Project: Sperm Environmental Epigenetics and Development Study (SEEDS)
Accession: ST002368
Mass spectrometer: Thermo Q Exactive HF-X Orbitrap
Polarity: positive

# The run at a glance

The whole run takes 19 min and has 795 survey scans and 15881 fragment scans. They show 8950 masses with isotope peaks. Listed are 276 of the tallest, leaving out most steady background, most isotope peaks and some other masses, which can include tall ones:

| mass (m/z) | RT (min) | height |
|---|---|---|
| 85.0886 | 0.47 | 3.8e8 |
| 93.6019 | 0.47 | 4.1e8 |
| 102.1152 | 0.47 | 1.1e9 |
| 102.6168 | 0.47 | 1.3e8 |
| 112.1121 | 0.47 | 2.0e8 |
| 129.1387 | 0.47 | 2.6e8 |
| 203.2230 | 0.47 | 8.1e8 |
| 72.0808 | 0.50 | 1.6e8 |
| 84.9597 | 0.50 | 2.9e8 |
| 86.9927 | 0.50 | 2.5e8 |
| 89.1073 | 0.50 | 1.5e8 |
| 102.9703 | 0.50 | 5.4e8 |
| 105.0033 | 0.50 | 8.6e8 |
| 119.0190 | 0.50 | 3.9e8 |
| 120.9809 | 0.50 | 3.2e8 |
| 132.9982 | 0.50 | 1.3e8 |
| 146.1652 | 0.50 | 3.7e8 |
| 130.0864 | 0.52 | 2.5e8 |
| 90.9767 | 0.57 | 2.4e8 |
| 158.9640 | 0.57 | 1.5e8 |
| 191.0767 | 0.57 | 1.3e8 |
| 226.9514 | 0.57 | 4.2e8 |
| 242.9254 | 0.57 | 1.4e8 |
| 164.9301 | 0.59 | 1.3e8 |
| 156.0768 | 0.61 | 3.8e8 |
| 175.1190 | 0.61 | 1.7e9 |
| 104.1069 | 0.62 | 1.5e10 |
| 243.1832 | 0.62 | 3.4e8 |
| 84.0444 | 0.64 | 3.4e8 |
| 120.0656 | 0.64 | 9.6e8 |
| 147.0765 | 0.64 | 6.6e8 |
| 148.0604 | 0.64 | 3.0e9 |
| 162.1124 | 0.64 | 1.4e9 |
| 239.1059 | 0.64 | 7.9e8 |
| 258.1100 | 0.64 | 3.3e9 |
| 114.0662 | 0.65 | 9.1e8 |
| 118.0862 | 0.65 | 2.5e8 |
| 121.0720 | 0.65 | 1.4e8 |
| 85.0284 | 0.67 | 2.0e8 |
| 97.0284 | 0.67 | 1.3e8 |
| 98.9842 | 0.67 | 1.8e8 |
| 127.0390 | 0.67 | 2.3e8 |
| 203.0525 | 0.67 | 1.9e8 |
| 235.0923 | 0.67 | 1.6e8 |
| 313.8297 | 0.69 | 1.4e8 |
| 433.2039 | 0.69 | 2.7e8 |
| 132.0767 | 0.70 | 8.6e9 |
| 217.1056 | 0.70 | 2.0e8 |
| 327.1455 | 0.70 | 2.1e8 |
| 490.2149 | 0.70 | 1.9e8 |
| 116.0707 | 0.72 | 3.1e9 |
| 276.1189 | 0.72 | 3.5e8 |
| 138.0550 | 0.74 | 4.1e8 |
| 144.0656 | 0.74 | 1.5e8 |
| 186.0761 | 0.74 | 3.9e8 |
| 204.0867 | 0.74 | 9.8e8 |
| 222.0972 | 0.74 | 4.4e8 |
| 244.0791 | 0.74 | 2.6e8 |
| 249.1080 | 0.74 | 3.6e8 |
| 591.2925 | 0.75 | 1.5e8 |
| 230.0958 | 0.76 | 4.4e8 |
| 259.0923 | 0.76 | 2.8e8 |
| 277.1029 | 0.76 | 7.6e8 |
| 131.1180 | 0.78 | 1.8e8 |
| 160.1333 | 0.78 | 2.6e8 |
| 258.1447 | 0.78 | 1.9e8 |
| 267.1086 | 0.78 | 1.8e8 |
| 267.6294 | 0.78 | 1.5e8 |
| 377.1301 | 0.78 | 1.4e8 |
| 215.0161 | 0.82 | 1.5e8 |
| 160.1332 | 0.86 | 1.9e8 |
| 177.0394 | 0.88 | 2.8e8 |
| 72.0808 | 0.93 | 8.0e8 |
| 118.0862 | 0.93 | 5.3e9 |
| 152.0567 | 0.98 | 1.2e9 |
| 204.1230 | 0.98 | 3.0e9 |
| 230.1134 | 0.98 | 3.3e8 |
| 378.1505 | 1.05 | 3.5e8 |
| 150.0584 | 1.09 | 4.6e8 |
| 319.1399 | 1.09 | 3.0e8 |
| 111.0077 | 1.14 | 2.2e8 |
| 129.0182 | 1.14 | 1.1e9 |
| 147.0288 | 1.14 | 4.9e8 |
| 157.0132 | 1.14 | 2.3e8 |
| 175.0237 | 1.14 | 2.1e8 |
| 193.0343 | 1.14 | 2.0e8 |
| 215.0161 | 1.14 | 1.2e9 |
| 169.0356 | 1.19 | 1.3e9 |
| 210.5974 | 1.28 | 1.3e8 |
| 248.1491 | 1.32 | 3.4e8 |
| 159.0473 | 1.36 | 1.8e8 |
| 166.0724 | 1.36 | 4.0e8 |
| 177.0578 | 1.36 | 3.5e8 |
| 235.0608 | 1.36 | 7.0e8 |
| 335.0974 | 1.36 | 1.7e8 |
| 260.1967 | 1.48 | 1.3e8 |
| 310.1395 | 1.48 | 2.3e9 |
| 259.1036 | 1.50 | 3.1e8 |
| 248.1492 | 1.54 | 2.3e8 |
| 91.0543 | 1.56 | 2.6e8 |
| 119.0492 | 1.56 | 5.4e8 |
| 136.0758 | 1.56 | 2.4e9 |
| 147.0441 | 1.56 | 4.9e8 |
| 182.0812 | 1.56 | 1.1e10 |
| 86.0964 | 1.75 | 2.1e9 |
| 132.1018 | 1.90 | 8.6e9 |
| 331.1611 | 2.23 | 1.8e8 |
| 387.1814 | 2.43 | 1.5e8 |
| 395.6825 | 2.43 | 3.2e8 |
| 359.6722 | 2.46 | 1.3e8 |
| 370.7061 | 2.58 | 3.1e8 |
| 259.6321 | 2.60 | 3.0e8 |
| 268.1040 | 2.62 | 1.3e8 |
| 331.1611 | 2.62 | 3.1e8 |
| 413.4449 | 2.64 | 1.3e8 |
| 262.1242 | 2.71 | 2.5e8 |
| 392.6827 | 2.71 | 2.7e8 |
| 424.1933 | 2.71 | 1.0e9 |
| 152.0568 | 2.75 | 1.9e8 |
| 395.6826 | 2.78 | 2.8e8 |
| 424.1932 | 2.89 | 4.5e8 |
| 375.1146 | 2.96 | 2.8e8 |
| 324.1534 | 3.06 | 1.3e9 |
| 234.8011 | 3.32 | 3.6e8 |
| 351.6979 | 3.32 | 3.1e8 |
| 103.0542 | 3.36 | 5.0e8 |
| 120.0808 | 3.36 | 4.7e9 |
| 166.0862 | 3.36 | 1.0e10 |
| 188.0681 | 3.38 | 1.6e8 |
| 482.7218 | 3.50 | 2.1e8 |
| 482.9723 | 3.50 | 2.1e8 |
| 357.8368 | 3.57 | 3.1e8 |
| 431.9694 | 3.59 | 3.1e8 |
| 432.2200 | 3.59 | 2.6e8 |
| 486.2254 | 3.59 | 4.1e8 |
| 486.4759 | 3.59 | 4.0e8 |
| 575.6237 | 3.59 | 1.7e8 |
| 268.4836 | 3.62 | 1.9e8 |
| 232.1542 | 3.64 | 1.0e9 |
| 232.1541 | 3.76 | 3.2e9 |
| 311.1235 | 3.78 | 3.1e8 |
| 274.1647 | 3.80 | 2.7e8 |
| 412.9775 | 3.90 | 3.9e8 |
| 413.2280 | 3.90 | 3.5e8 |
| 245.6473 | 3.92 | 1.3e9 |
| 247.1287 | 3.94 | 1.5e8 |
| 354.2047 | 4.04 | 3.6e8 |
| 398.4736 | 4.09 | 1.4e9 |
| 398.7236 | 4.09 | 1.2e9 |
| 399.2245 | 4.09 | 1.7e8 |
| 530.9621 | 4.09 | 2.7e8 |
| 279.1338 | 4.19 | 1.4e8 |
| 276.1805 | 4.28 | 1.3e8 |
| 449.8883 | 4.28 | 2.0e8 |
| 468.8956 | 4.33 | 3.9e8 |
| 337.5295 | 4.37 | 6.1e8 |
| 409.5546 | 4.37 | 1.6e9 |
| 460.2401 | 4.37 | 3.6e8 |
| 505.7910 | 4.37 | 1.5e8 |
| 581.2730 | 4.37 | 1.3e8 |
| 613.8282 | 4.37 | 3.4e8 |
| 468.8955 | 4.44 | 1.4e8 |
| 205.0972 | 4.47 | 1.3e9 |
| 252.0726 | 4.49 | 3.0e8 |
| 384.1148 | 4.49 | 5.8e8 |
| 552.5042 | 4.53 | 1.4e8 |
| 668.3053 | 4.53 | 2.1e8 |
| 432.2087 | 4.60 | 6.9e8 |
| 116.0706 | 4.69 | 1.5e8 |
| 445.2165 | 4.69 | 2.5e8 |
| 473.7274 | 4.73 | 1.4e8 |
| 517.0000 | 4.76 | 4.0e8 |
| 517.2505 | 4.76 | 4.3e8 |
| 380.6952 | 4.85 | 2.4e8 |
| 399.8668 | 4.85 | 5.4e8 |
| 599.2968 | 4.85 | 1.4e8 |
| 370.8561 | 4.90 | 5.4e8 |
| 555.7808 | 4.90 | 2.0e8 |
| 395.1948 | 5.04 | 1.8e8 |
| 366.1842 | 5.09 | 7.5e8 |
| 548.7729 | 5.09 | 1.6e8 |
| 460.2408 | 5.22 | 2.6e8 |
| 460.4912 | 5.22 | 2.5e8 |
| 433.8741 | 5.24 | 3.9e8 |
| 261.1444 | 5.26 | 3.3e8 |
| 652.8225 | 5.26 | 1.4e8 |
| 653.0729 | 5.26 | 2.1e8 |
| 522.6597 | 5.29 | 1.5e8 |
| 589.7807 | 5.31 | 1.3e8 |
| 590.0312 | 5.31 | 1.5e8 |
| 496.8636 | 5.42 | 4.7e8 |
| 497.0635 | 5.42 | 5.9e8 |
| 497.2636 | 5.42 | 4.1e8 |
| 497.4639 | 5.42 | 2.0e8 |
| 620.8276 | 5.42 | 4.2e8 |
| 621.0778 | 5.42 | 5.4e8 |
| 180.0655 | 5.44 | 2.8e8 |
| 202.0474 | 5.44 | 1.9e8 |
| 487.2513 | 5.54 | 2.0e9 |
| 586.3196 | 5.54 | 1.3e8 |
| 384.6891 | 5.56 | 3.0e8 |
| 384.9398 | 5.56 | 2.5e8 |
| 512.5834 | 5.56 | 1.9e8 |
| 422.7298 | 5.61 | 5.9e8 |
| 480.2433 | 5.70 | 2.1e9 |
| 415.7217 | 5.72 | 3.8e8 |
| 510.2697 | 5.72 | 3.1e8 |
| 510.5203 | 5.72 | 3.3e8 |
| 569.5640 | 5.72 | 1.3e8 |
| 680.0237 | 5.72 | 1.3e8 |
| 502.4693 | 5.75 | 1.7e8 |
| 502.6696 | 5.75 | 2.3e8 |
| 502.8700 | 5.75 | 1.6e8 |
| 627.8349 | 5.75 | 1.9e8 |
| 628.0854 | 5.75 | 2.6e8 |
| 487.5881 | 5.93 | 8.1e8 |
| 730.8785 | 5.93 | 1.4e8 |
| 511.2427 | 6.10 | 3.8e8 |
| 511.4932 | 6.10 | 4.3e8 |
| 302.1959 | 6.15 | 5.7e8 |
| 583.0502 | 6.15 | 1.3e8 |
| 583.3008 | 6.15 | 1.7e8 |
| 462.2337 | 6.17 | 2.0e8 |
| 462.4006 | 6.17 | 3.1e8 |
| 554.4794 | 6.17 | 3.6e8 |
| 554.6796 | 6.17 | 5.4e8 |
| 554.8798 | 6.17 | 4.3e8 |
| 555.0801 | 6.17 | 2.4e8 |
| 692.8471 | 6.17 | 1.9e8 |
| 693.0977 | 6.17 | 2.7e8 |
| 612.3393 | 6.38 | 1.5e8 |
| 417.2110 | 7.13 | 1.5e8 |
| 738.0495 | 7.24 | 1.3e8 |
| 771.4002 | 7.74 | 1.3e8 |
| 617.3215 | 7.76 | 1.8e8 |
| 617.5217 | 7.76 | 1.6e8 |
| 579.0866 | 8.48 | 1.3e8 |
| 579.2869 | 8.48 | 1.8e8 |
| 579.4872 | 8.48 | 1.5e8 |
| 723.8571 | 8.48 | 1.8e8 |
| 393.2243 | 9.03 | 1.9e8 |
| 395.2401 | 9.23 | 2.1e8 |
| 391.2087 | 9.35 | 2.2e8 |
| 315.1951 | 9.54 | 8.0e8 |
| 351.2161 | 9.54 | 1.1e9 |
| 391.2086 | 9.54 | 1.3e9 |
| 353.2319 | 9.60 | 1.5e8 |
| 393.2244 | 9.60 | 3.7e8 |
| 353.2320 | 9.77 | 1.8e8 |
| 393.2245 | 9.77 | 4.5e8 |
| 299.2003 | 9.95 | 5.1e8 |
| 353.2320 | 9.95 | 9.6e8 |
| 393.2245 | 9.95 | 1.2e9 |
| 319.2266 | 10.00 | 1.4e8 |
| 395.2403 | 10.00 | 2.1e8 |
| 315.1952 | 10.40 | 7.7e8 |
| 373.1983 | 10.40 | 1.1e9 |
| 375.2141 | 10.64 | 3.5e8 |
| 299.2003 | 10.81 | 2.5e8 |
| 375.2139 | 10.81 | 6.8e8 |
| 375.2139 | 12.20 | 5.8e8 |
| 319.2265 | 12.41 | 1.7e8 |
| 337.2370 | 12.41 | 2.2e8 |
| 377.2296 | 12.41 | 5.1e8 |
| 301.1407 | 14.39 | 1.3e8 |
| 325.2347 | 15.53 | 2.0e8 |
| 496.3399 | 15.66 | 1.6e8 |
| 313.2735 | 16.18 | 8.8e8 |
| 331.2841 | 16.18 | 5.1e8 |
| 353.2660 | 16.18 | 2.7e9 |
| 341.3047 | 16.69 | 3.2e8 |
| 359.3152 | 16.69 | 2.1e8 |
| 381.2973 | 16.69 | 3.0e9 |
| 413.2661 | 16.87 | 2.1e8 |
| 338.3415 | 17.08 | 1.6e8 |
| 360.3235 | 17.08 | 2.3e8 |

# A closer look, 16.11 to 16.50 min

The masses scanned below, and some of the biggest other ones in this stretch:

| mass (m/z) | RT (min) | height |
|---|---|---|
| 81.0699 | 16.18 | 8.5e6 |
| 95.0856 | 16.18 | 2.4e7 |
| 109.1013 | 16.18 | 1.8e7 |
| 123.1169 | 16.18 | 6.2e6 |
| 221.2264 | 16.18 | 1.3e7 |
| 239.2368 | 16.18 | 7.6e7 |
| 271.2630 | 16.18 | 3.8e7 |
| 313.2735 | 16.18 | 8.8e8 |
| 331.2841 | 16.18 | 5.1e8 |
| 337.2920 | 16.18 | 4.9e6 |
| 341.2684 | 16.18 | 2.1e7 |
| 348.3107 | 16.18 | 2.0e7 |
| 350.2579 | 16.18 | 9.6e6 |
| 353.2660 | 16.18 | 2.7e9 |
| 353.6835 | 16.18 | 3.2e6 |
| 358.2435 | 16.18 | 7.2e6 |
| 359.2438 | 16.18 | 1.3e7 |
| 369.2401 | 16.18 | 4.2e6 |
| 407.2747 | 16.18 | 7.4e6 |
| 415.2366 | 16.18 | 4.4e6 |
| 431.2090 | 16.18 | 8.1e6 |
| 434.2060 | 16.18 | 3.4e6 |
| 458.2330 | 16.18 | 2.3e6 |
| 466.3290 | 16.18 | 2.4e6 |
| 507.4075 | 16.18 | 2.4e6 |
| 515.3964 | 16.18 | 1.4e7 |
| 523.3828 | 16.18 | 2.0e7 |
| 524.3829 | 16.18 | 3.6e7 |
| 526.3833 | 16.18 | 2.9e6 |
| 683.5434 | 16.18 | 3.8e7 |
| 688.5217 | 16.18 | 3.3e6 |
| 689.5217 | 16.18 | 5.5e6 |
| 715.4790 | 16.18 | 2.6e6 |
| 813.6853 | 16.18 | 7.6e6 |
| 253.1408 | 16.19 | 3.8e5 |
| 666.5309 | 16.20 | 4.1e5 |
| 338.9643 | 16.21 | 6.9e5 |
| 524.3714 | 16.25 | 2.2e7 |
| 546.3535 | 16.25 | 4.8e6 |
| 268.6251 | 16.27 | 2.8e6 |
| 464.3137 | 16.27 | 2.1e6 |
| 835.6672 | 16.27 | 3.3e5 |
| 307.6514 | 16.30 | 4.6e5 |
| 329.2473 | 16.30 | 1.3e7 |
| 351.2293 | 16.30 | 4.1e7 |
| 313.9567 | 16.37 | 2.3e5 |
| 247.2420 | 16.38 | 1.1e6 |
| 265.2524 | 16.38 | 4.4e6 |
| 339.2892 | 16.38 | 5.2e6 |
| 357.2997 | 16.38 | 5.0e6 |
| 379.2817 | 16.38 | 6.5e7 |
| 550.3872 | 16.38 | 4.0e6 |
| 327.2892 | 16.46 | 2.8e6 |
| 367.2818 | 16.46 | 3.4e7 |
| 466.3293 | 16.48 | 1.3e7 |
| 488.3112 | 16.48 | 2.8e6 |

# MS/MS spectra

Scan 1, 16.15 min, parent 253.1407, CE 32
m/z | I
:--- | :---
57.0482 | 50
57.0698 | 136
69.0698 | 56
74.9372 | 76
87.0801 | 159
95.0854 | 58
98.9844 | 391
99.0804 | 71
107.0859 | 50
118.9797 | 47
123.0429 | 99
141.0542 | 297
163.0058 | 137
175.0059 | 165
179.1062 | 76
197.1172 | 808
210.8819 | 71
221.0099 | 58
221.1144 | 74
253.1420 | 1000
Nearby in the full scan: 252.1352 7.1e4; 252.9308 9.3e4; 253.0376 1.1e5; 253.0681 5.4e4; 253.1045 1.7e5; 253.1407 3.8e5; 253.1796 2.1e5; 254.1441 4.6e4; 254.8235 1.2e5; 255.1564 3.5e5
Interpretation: Ion formula probably C12H22NaO4+. (p = 0.64) The spectrum may be mixed.
Peak assignments:
253.1420 C12H22NaO4+ precursor
221.1144 C11H18NaO3+ loss of CH4O
197.1172 C11H17O3+
179.1062 C11H15O2+
141.0542 C7H9O3+
107.0859 C8H11+
99.0804 C6H11O+
95.0854 C7H11+
87.0801 C5H11O+
69.0698 C5H9+
57.0698 C4H9+
Structure candidates for C12H22O4 [M+Na]+, most likely first:
Dodecanedioic acid, O=C(O)CCCCCCCCCCC(=O)O 0.40
none of these 0.60

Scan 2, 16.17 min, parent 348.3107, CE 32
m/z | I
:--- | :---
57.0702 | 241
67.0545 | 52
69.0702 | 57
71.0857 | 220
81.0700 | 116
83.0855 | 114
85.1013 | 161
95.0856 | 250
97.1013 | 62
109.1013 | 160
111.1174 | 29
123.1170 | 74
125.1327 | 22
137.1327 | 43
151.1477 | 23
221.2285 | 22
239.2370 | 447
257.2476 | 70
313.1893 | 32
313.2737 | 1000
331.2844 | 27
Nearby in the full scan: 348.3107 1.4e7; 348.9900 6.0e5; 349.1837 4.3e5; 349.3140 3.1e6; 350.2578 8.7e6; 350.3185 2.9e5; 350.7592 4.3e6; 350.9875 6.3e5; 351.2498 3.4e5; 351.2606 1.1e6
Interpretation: C19H38O4, [M+NH4]+: MG 16:0 or an isomer (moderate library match). Branching and the place of the chain on the backbone are not determined. Compound class: monoacylglycerol.
Peak assignments:
331.2844 C19H39O4+ loss of NH3
313.2737 C19H37O3+ loss of H2O + NH3
257.2476 C16H33O2+ loss of C3H9NO2
239.2370 C16H31O+
137.1327 C10H17+
123.1170 C9H15+
109.1013 C8H13+
97.1013 C7H13+
95.0856 C7H11+
85.1013 C6H13+
83.0855 C6H11+
81.0700 C6H9+
71.0857 C5H11+

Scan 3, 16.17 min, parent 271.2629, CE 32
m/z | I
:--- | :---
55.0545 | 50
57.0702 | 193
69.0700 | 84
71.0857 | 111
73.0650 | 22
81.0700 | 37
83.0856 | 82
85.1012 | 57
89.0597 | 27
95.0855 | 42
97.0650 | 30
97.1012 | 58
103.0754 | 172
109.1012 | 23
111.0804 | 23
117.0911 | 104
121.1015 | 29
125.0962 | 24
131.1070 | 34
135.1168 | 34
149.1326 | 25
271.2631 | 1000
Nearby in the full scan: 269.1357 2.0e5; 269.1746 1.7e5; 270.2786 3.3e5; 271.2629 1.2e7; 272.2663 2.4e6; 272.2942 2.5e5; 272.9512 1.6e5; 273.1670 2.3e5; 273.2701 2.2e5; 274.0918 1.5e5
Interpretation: Likely formula C17H34O2 ([M+H]+, ion C17H35O2+). (p = 0.99). Likely class: Fatty Acyls.
Peak assignments:
271.2631 C17H35O2+ precursor
149.1326 C11H17+
135.1168 C10H15+
131.1070 C7H15O2+
125.0962 C8H13O+
121.1015 C9H13+
117.0911 C6H13O2+
111.0804 C7H11O+
109.1012 C8H13+
103.0754 C5H11O2+
97.1012 C7H13+
97.0650 C6H9O+
95.0855 C7H11+
85.1012 C6H13+
83.0856 C6H11+
81.0700 C6H9+
73.0650 C4H9O+
71.0857 C5H11+
69.0700 C5H9+
57.0702 C4H9+
55.0545 C4H7+
Structure candidates for C17H34O2 [M+H]+, most likely first:
Methyl hexadecanoate, CCCCCCCCCCCCCCCC(=O)OC 0.38
none of these 0.62

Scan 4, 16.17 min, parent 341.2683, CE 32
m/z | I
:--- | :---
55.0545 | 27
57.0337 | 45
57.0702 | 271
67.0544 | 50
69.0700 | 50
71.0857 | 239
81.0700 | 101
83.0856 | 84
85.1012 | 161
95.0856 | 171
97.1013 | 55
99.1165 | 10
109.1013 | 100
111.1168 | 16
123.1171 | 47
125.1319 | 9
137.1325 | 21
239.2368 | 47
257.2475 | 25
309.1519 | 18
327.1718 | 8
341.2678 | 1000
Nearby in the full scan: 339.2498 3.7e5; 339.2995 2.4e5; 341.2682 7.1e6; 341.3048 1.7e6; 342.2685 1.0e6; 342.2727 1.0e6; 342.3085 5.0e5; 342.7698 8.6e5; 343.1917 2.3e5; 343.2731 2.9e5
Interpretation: Ion formula probably C20H37O4+. This spectrum alone may not be enough to confirm it. (p = 0.82).
Peak assignments:
341.2678 C20H37O4+ precursor
257.2475 C16H33O2+ loss of C4H4O2
239.2368 C16H31O+
137.1325 C10H17+
123.1171 C9H15+
111.1168 C8H15+
109.1013 C8H13+
97.1013 C7H13+
95.0856 C7H11+
85.1012 C6H13+
83.0856 C6H11+
81.0700 C6H9+
71.0857 C5H11+
69.0700 C5H9+
67.0544 C5H7+
57.0702 C4H9+
57.0337 C3H5O+
55.0545 C4H7+

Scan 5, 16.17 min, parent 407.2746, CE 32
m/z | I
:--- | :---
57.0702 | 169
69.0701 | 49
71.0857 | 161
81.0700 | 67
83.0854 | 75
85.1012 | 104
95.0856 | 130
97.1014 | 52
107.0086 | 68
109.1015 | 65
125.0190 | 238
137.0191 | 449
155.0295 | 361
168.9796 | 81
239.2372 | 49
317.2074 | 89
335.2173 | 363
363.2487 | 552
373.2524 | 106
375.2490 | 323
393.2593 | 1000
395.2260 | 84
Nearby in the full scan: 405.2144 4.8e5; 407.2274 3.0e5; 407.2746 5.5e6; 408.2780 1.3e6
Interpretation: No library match. No confident formula. Precursor loses CH4O to 375.2490. Small ions: 109.1015 C8H13+, 97.1014 C7H13+, 95.0856 C7H11+, 85.1012 C6H13+, 83.0854 C6H11+, 81.0700 C6H9+, 71.0857 C5H11+, 57.0702 C4H9+.

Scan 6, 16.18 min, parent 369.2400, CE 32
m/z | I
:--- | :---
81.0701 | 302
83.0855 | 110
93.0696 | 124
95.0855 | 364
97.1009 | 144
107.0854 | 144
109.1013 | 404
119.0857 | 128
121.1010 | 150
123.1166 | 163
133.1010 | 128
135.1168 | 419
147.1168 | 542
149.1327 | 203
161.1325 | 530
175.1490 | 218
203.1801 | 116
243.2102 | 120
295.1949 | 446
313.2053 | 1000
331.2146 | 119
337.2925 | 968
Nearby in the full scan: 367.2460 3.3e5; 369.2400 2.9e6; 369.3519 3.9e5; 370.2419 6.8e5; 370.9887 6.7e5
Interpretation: Comes out with scan 2, and the two masses fit one molecule, C19H38O4, as [M+NH4]+ there and [M+K]+ here. So this ion is probably C19H38KO4+.
Peak assignments:
243.2102 C18H27+
175.1490 C13H19+
161.1325 C12H17+
149.1327 C11H17+
147.1168 C11H15+
135.1168 C10H15+
133.1010 C10H13+
123.1166 C9H15+
121.1010 C9H13+
119.0857 C9H11+
109.1013 C8H13+
107.0854 C8H11+
97.1009 C7H13+
95.0855 C7H11+
93.0696 C7H9+
83.0855 C6H11+
81.0701 C6H9+

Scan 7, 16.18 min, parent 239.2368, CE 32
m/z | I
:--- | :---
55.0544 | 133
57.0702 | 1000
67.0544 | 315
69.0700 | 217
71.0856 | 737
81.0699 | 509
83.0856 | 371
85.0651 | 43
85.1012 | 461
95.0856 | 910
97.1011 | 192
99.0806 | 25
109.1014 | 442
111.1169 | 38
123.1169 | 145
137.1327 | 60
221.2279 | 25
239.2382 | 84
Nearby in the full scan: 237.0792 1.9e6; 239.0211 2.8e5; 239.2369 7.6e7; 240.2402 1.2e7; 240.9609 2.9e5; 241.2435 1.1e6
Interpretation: The ion is C16H31O+. (p = 1.00). Likely class: Fatty Acyls.
Peak assignments:
239.2382 C16H31O+ precursor
137.1327 C10H17+
123.1169 C9H15+
109.1014 C8H13+
97.1011 C7H13+
95.0856 C7H11+
85.1012 C6H13+
85.0651 C5H9O+
83.0856 C6H11+
81.0699 C6H9+
71.0856 C5H11+
69.0700 C5H9+
67.0544 C5H7+
57.0702 C4H9+
55.0544 C4H7+

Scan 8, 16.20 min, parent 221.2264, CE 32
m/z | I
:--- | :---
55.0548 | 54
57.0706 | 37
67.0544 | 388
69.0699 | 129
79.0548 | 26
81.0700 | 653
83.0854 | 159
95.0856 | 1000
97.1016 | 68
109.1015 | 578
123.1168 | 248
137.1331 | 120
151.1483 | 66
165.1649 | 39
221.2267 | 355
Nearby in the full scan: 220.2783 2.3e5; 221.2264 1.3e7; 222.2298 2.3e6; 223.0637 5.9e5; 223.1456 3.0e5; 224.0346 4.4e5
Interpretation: The ion is C16H29+. (p = 1.00).
Peak assignments:
221.2267 C16H29+ precursor
151.1483 C11H19+ loss of C5H10
137.1331 C10H17+ loss of C6H12
123.1168 C9H15+ loss of C7H14
109.1015 C8H13+
97.1016 C7H13+
95.0856 C7H11+
83.0854 C6H11+
81.0700 C6H9+
69.0699 C5H9+
67.0544 C5H7+
55.0548 C4H7+

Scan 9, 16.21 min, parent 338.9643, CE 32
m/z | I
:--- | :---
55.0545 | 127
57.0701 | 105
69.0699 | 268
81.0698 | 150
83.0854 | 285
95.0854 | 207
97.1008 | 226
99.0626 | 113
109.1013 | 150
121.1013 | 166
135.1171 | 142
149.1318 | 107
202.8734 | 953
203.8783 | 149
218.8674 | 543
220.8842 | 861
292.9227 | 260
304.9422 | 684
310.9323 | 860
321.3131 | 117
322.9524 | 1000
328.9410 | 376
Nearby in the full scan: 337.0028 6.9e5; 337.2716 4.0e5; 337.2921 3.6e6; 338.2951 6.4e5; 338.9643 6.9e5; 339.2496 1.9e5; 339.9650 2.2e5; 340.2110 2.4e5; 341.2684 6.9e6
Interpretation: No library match. No confident formula. Precursor loses C2H4 to 310.9323. Small ions: 135.1171 C10H15+, 121.1013 C9H13+, 109.1013 C8H13+, 97.1008 C7H13+, 95.0854 C7H11+, 83.0854 C6H11+, 81.0698 C6H9+, 69.0699 C5H9+, 57.0701 C4H9+, 55.0545 C4H7+. The spectrum may be mixed.

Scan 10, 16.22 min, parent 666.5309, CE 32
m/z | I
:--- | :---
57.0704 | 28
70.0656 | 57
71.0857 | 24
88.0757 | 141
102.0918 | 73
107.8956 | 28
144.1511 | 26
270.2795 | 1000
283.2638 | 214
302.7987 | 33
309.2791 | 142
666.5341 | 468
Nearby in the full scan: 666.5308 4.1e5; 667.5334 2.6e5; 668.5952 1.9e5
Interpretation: C39H72NO7+ fits the precursor's mass; [M+H]+ of C39H71NO7. Structure not assigned.
Peak assignments:
666.5341 C39H72NO7+ precursor
309.2791 C20H37O2+
283.2638 C18H35O2+
270.2795 C17H36NO+
102.0918 C5H12NO+
88.0757 C4H10NO+
70.0656 C4H8N+

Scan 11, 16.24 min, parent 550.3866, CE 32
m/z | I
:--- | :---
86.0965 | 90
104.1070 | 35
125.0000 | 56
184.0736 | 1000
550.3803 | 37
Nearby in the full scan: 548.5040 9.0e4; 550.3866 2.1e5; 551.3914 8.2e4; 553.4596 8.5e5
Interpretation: Level 3: LPC 20:1 | C28H56NO7P | [M+H]+. The chain is known only by its carbons and double bonds.
Peak assignments:
184.0736 C5H15NO4P+
125.0000 C2H6O4P+
86.0965 C5H12N+

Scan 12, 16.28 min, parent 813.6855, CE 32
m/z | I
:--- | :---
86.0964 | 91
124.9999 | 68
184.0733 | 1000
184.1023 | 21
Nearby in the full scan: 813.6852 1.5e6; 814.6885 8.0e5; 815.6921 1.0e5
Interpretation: Fragments are those of a sphingomyelin. Mass fits SM 42:2;O2, C47H93N2O6P, as [M+H]+. Only the total of carbons and double bonds is known.
Peak assignments:
184.0733 C5H15NO4P+
124.9999 C2H6O4P+
86.0964 C5H12N+

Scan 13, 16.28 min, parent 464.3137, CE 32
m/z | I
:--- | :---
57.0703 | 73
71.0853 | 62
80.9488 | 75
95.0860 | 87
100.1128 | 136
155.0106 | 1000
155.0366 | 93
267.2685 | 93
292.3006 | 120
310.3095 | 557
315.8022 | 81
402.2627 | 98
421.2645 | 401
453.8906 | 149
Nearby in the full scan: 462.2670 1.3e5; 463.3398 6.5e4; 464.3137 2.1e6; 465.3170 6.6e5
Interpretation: The ion is C23H47NO6P+. (p = 0.92). Likely class: Glycerophospholipids.
Peak assignments:
310.3095 C20H40NO+
292.3006 C20H38N+
267.2685 C18H35O+
155.0106 C3H8O5P+
100.1128 C6H14N+
95.0860 C7H11+
71.0853 C5H11+
57.0703 C4H9+

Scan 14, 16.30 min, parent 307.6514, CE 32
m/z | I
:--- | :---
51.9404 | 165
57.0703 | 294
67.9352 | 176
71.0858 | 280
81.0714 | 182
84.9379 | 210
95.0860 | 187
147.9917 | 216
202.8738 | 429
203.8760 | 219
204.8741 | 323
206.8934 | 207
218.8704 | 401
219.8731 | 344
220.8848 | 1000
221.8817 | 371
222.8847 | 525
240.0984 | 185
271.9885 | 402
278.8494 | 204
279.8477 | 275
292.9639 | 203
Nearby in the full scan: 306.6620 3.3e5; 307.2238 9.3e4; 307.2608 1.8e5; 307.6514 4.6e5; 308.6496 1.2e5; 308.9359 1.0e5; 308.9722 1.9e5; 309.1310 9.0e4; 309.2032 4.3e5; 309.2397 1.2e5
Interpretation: Likely inorganic or metal-containing ion. (p = 0.65) The spectrum may be mixed.

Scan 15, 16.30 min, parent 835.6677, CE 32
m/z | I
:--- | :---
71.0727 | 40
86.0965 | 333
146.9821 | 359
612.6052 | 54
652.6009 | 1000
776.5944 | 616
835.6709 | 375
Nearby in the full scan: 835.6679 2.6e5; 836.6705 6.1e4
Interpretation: [M+Na]+ of SM 42:2;O2, C47H93N2O6P. (p = 0.96).
Peak assignments:
835.6709 C47H93N2NaO6P+ precursor
776.5944 C44H84NNaO6P+ loss of C3H9N
612.6052 C40H79NNaO+
146.9821 C2H5NaO4P+
86.0965 C5H12N+

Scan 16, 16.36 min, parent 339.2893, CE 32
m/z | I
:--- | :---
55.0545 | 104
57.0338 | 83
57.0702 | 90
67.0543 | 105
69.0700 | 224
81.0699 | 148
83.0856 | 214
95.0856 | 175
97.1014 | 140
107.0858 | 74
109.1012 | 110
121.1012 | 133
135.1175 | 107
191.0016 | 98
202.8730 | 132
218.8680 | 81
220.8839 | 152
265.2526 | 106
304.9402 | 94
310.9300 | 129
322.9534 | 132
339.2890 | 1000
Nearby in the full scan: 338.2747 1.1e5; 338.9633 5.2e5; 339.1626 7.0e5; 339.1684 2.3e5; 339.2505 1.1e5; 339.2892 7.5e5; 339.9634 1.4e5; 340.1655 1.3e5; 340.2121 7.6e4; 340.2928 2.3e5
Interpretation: The ion is C21H39O3+. (p = 0.98).
Peak assignments:
339.2890 C21H39O3+ precursor
265.2526 C18H33O+ loss of C3H6O2
135.1175 C10H15+
121.1012 C9H13+
109.1012 C8H13+
107.0858 C8H11+
97.1014 C7H13+
95.0856 C7H11+
83.0856 C6H11+
81.0699 C6H9+
69.0700 C5H9+
67.0543 C5H7+
57.0702 C4H9+
57.0338 C3H5O+
55.0545 C4H7+

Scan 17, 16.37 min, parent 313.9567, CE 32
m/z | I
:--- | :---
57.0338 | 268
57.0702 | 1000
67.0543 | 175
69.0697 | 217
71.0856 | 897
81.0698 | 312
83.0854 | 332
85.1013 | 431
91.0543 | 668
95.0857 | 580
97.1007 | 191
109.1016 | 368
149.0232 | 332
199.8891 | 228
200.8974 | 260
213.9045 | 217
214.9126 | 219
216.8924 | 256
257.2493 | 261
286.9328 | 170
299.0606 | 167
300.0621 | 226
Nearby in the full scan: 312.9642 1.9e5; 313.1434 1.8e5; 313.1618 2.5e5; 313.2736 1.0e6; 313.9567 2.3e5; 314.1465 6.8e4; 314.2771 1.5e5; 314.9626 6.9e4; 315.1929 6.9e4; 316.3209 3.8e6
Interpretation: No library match. No confident formula. Small ions: 109.1016 C8H13+, 97.1007 C7H13+, 95.0857 C7H11+, 91.0543 C7H7+, 85.1013 C6H13+, 83.0854 C6H11+, 81.0698 C6H9+, 71.0856 C5H11+, 69.0697 C5H9+, 67.0543 C5H7+, 57.0702 C4H9+, 57.0338 C3H5O+. Commonly read as 91.0543 (benzyl or tropylium), though other structures fit. The spectrum may be mixed.

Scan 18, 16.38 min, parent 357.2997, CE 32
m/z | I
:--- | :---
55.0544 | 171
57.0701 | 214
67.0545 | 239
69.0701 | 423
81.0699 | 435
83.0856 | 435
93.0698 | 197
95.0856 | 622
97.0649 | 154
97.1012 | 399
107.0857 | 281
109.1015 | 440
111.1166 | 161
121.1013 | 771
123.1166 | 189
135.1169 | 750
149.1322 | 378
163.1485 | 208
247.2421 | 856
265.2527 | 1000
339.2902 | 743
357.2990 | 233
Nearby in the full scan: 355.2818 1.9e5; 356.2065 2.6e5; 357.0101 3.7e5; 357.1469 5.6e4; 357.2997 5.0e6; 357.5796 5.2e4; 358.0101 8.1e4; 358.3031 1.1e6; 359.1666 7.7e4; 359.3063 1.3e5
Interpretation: C21H40O4, seen as [M+H]+: MG 18:1. Class: monoacylglycerol.
Peak assignments:
357.2990 C21H41O4+ precursor
339.2902 C21H39O3+ loss of H2O
265.2527 C18H33O+ loss of C3H8O3
247.2421 C18H31+
163.1485 C12H19+
149.1322 C11H17+
135.1169 C10H15+
123.1166 C9H15+
121.1013 C9H13+
111.1166 C8H15+
109.1015 C8H13+
107.0857 C8H11+
97.1012 C7H13+
97.0649 C6H9O+
95.0856 C7H11+
93.0698 C7H9+
83.0856 C6H11+
81.0699 C6H9+
69.0701 C5H9+
67.0545 C5H7+
57.0701 C4H9+
55.0544 C4H7+

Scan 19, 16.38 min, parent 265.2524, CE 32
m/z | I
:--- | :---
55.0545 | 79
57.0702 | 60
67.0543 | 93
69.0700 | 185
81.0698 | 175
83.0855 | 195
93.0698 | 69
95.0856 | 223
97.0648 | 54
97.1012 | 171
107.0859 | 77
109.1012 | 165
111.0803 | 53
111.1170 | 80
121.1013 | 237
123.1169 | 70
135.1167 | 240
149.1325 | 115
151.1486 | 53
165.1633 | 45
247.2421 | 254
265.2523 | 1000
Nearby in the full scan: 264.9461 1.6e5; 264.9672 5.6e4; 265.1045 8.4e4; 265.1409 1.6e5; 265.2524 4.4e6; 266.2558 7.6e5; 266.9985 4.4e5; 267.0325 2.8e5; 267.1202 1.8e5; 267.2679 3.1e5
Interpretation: Appears at about the same time as scan 18, whose fragments include this mass, so it may be a piece formed before the scan. From this scan alone: The ion is C18H33O+. (p = 1.00). Likely class: Fatty Acyls.
Peak assignments:
265.2523 C18H33O+ precursor
247.2421 C18H31+ loss of H2O
165.1633 C12H21+
151.1486 C11H19+
149.1325 C11H17+
135.1167 C10H15+
123.1169 C9H15+
121.1013 C9H13+
111.1170 C8H15+
111.0803 C7H11O+
109.1012 C8H13+
107.0859 C8H11+
97.1012 C7H13+
97.0648 C6H9O+
95.0856 C7H11+
93.0698 C7H9+
83.0855 C6H11+
81.0698 C6H9+
69.0700 C5H9+
67.0543 C5H7+
57.0702 C4H9+
55.0545 C4H7+

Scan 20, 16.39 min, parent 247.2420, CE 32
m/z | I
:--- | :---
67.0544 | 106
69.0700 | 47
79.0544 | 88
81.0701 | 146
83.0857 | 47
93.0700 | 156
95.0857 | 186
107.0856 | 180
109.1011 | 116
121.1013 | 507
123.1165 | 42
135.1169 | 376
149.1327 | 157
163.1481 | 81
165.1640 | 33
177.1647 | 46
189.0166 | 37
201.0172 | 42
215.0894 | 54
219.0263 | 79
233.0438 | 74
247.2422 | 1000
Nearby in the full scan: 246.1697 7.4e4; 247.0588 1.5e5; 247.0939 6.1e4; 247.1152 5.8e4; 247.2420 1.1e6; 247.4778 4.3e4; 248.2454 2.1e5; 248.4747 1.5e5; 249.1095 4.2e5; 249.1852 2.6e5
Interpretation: Elutes with scan 18, which has this ion among its fragments, so it may be a piece broken off in the ion source. Going by this scan only: The ion is C18H31+. (p = 1.00).
Peak assignments:
247.2422 C18H31+ precursor
177.1647 C13H21+ loss of C5H10
165.1640 C12H21+ loss of C6H10
163.1481 C12H19+ loss of C6H12
149.1327 C11H17+ loss of C7H14
135.1169 C10H15+
123.1165 C9H15+
121.1013 C9H13+
109.1011 C8H13+
107.0856 C8H11+
95.0857 C7H11+
93.0700 C7H9+
83.0857 C6H11+
81.0701 C6H9+
79.0544 C6H7+
69.0700 C5H9+
67.0544 C5H7+

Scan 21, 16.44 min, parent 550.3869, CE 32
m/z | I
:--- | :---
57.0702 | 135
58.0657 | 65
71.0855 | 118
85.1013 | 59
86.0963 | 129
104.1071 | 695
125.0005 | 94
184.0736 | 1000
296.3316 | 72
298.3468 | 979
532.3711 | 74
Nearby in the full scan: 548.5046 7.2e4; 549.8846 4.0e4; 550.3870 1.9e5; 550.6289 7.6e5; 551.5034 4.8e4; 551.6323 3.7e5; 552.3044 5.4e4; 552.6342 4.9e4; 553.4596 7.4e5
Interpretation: Ion formula probably C28H57NO7P+. (p = 0.73) Likely class: Glycerophospholipids. The spectrum may be mixed.
Peak assignments:
298.3468 C20H44N+
296.3316 C20H42N+
184.0736 C5H15NO4P+
125.0005 C2H6O4P+
104.1071 C5H14NO+
86.0963 C5H12N+
85.1013 C6H13+
71.0855 C5H11+
58.0657 C3H8N+
57.0702 C4H9+

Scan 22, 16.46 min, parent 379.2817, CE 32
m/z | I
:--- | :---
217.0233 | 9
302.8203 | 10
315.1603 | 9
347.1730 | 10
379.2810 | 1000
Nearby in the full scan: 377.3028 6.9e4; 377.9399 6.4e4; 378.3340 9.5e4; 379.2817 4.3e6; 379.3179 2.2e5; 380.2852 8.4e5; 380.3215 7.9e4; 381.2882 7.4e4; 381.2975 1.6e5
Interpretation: Elutes with scan 18, and together they fit one molecule, C21H40O4, as [M+H]+ there and [M+Na]+ here. So this ion is probably C21H40NaO4+.

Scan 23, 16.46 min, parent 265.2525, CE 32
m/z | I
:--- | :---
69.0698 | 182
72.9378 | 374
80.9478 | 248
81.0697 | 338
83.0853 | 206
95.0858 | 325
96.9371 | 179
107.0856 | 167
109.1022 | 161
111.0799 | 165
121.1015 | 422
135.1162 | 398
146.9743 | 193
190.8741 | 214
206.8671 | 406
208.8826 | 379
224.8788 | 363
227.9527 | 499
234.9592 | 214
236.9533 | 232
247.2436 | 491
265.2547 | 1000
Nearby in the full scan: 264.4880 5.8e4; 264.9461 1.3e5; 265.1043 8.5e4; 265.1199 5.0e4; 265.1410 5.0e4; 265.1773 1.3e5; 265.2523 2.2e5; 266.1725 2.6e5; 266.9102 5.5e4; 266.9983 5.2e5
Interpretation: Comes out with scan 18, whose fragments include this mass, so it may be a piece formed before the scan. Without that clue: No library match. No confident formula. Small ions: 121.1015 C9H13+, 107.0856 C8H11+, 95.0858 C7H11+, 83.0853 C6H11+, 81.0697 C6H9+, 69.0698 C5H9+. The spectrum may be mixed.

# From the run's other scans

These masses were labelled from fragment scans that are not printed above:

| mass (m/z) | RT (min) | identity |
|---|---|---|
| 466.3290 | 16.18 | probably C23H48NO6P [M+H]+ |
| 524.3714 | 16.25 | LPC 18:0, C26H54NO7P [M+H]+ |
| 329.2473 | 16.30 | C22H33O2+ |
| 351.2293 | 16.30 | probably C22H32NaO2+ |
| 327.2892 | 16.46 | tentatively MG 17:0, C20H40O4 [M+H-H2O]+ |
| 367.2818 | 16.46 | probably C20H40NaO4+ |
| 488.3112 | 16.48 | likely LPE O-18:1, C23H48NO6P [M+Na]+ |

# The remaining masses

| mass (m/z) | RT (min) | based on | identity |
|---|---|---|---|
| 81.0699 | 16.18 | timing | probably an in-source fragment of the molecule that gives 348.3107 (tentatively MG 16:0 or an isomer) |
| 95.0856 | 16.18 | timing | probably an in-source fragment of the molecule that gives 348.3107 (tentatively MG 16:0 or an isomer) |
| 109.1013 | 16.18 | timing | probably an in-source fragment of the molecule that gives 348.3107 (tentatively MG 16:0 or an isomer) |
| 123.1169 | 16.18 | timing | probably an in-source fragment of the molecule that gives 341.2684 (tentatively C20H37O4+) |
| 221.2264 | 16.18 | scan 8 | C16H29+ |
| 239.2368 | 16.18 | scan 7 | C16H31O+ |
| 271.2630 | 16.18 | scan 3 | probably C17H34O2 [M+H]+ |
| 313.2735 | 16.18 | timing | probably [M+H-H2O]+ of the molecule that gives 348.3107 (tentatively MG 16:0 or an isomer) |
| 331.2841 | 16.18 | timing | probably [M+H]+ of the molecule that gives 348.3107 (tentatively MG 16:0 or an isomer) |
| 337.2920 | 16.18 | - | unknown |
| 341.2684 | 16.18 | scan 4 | tentatively C20H37O4+ |
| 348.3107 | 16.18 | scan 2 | tentatively MG 16:0 or an isomer, C19H38O4 [M+NH4]+ |
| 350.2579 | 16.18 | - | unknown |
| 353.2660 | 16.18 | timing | probably [M+Na]+ of the molecule that gives 348.3107 (tentatively MG 16:0 or an isomer) |
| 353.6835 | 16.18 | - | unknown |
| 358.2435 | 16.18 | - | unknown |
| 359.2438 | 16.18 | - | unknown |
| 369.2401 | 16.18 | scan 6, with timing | probably [M+K]+ of the molecule that gives 348.3107 (tentatively MG 16:0 or an isomer) |
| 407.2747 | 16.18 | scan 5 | unknown |
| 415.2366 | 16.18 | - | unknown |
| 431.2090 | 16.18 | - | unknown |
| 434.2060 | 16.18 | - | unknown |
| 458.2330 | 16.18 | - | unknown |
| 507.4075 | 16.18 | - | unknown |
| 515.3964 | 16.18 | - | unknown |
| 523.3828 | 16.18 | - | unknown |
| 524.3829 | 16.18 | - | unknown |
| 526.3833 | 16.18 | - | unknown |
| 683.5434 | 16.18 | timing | probably [2M+Na]+ of the molecule that gives 348.3107 (tentatively MG 16:0 or an isomer) |
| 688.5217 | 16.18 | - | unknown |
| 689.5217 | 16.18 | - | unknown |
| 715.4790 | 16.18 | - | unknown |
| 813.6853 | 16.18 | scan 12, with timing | probably [M+H]+ of the molecule that gives 835.6672 (SM 42:2;O2) |
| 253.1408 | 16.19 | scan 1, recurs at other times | tentatively C12H22NaO4+ (the spectrum may be mixed) (perhaps background, or a peak's tail) |
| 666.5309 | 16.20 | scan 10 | probably C39H71NO7 [M+H]+ |
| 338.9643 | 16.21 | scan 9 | unknown |
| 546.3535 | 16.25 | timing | probably [M+Na]+ of the molecule that gives 524.3714 (LPC 18:0) |
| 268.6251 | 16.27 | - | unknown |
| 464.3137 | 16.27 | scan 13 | C23H47NO6P+ |
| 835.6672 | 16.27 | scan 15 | SM 42:2;O2, C47H93N2O6P [M+Na]+ |
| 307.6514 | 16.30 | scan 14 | probably an inorganic or metal-containing ion |
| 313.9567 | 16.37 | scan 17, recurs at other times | unknown (perhaps background, or a peak's tail) |
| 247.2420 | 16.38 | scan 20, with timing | C18H31+, probably an in-source fragment of the molecule that gives 357.2997 (putatively MG 18:1) |
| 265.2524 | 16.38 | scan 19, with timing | C18H33O+, probably an in-source fragment of the molecule that gives 357.2997 (putatively MG 18:1) |
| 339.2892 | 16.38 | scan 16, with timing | probably [M+H-H2O]+ of the molecule that gives 357.2997 (putatively MG 18:1) |
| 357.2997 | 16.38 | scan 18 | putatively MG 18:1, C21H40O4 [M+H]+ |
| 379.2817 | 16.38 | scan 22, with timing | probably [M+Na]+ of the molecule that gives 357.2997 (putatively MG 18:1) |
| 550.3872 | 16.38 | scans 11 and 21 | LPC 20:1, C28H56NO7P [M+H]+ |
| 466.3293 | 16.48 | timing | probably [M+H]+ of the molecule that gives 488.3112 (likely LPE O-18:1) |

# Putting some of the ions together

- At 16.18 min, 9 masses probably come from one molecule, tentatively MG 16:0 or an isomer (C19H38O4): 348.3107 [M+NH4]+, 331.2841 [M+H]+, 353.2660 [M+Na]+, 369.2401 [M+K]+, 313.2735 [M+H-H2O]+, 683.5434 [2M+Na]+, 81.0699 fragment, 95.0856 fragment and 109.1013 fragment.
- At 16.25 min, 2 masses probably come from one molecule, LPC 18:0 (C26H54NO7P): 524.3714 [M+H]+ and 546.3535 [M+Na]+.
- At 16.27 min, 2 masses probably come from one molecule, SM 42:2;O2 (C47H93N2O6P): 835.6672 [M+Na]+ and 813.6853 [M+H]+.
- At 16.38 min, 5 masses probably come from one molecule, putatively MG 18:1 (C21H40O4): 357.2997 [M+H]+, 379.2817 [M+Na]+, 339.2892 [M+H-H2O]+, 247.2420 fragment and 265.2524 fragment.
- At 16.48 min, 2 masses probably come from one molecule, likely LPE O-18:1 (C23H48NO6P): 488.3112 [M+Na]+ and 466.3293 [M+H]+.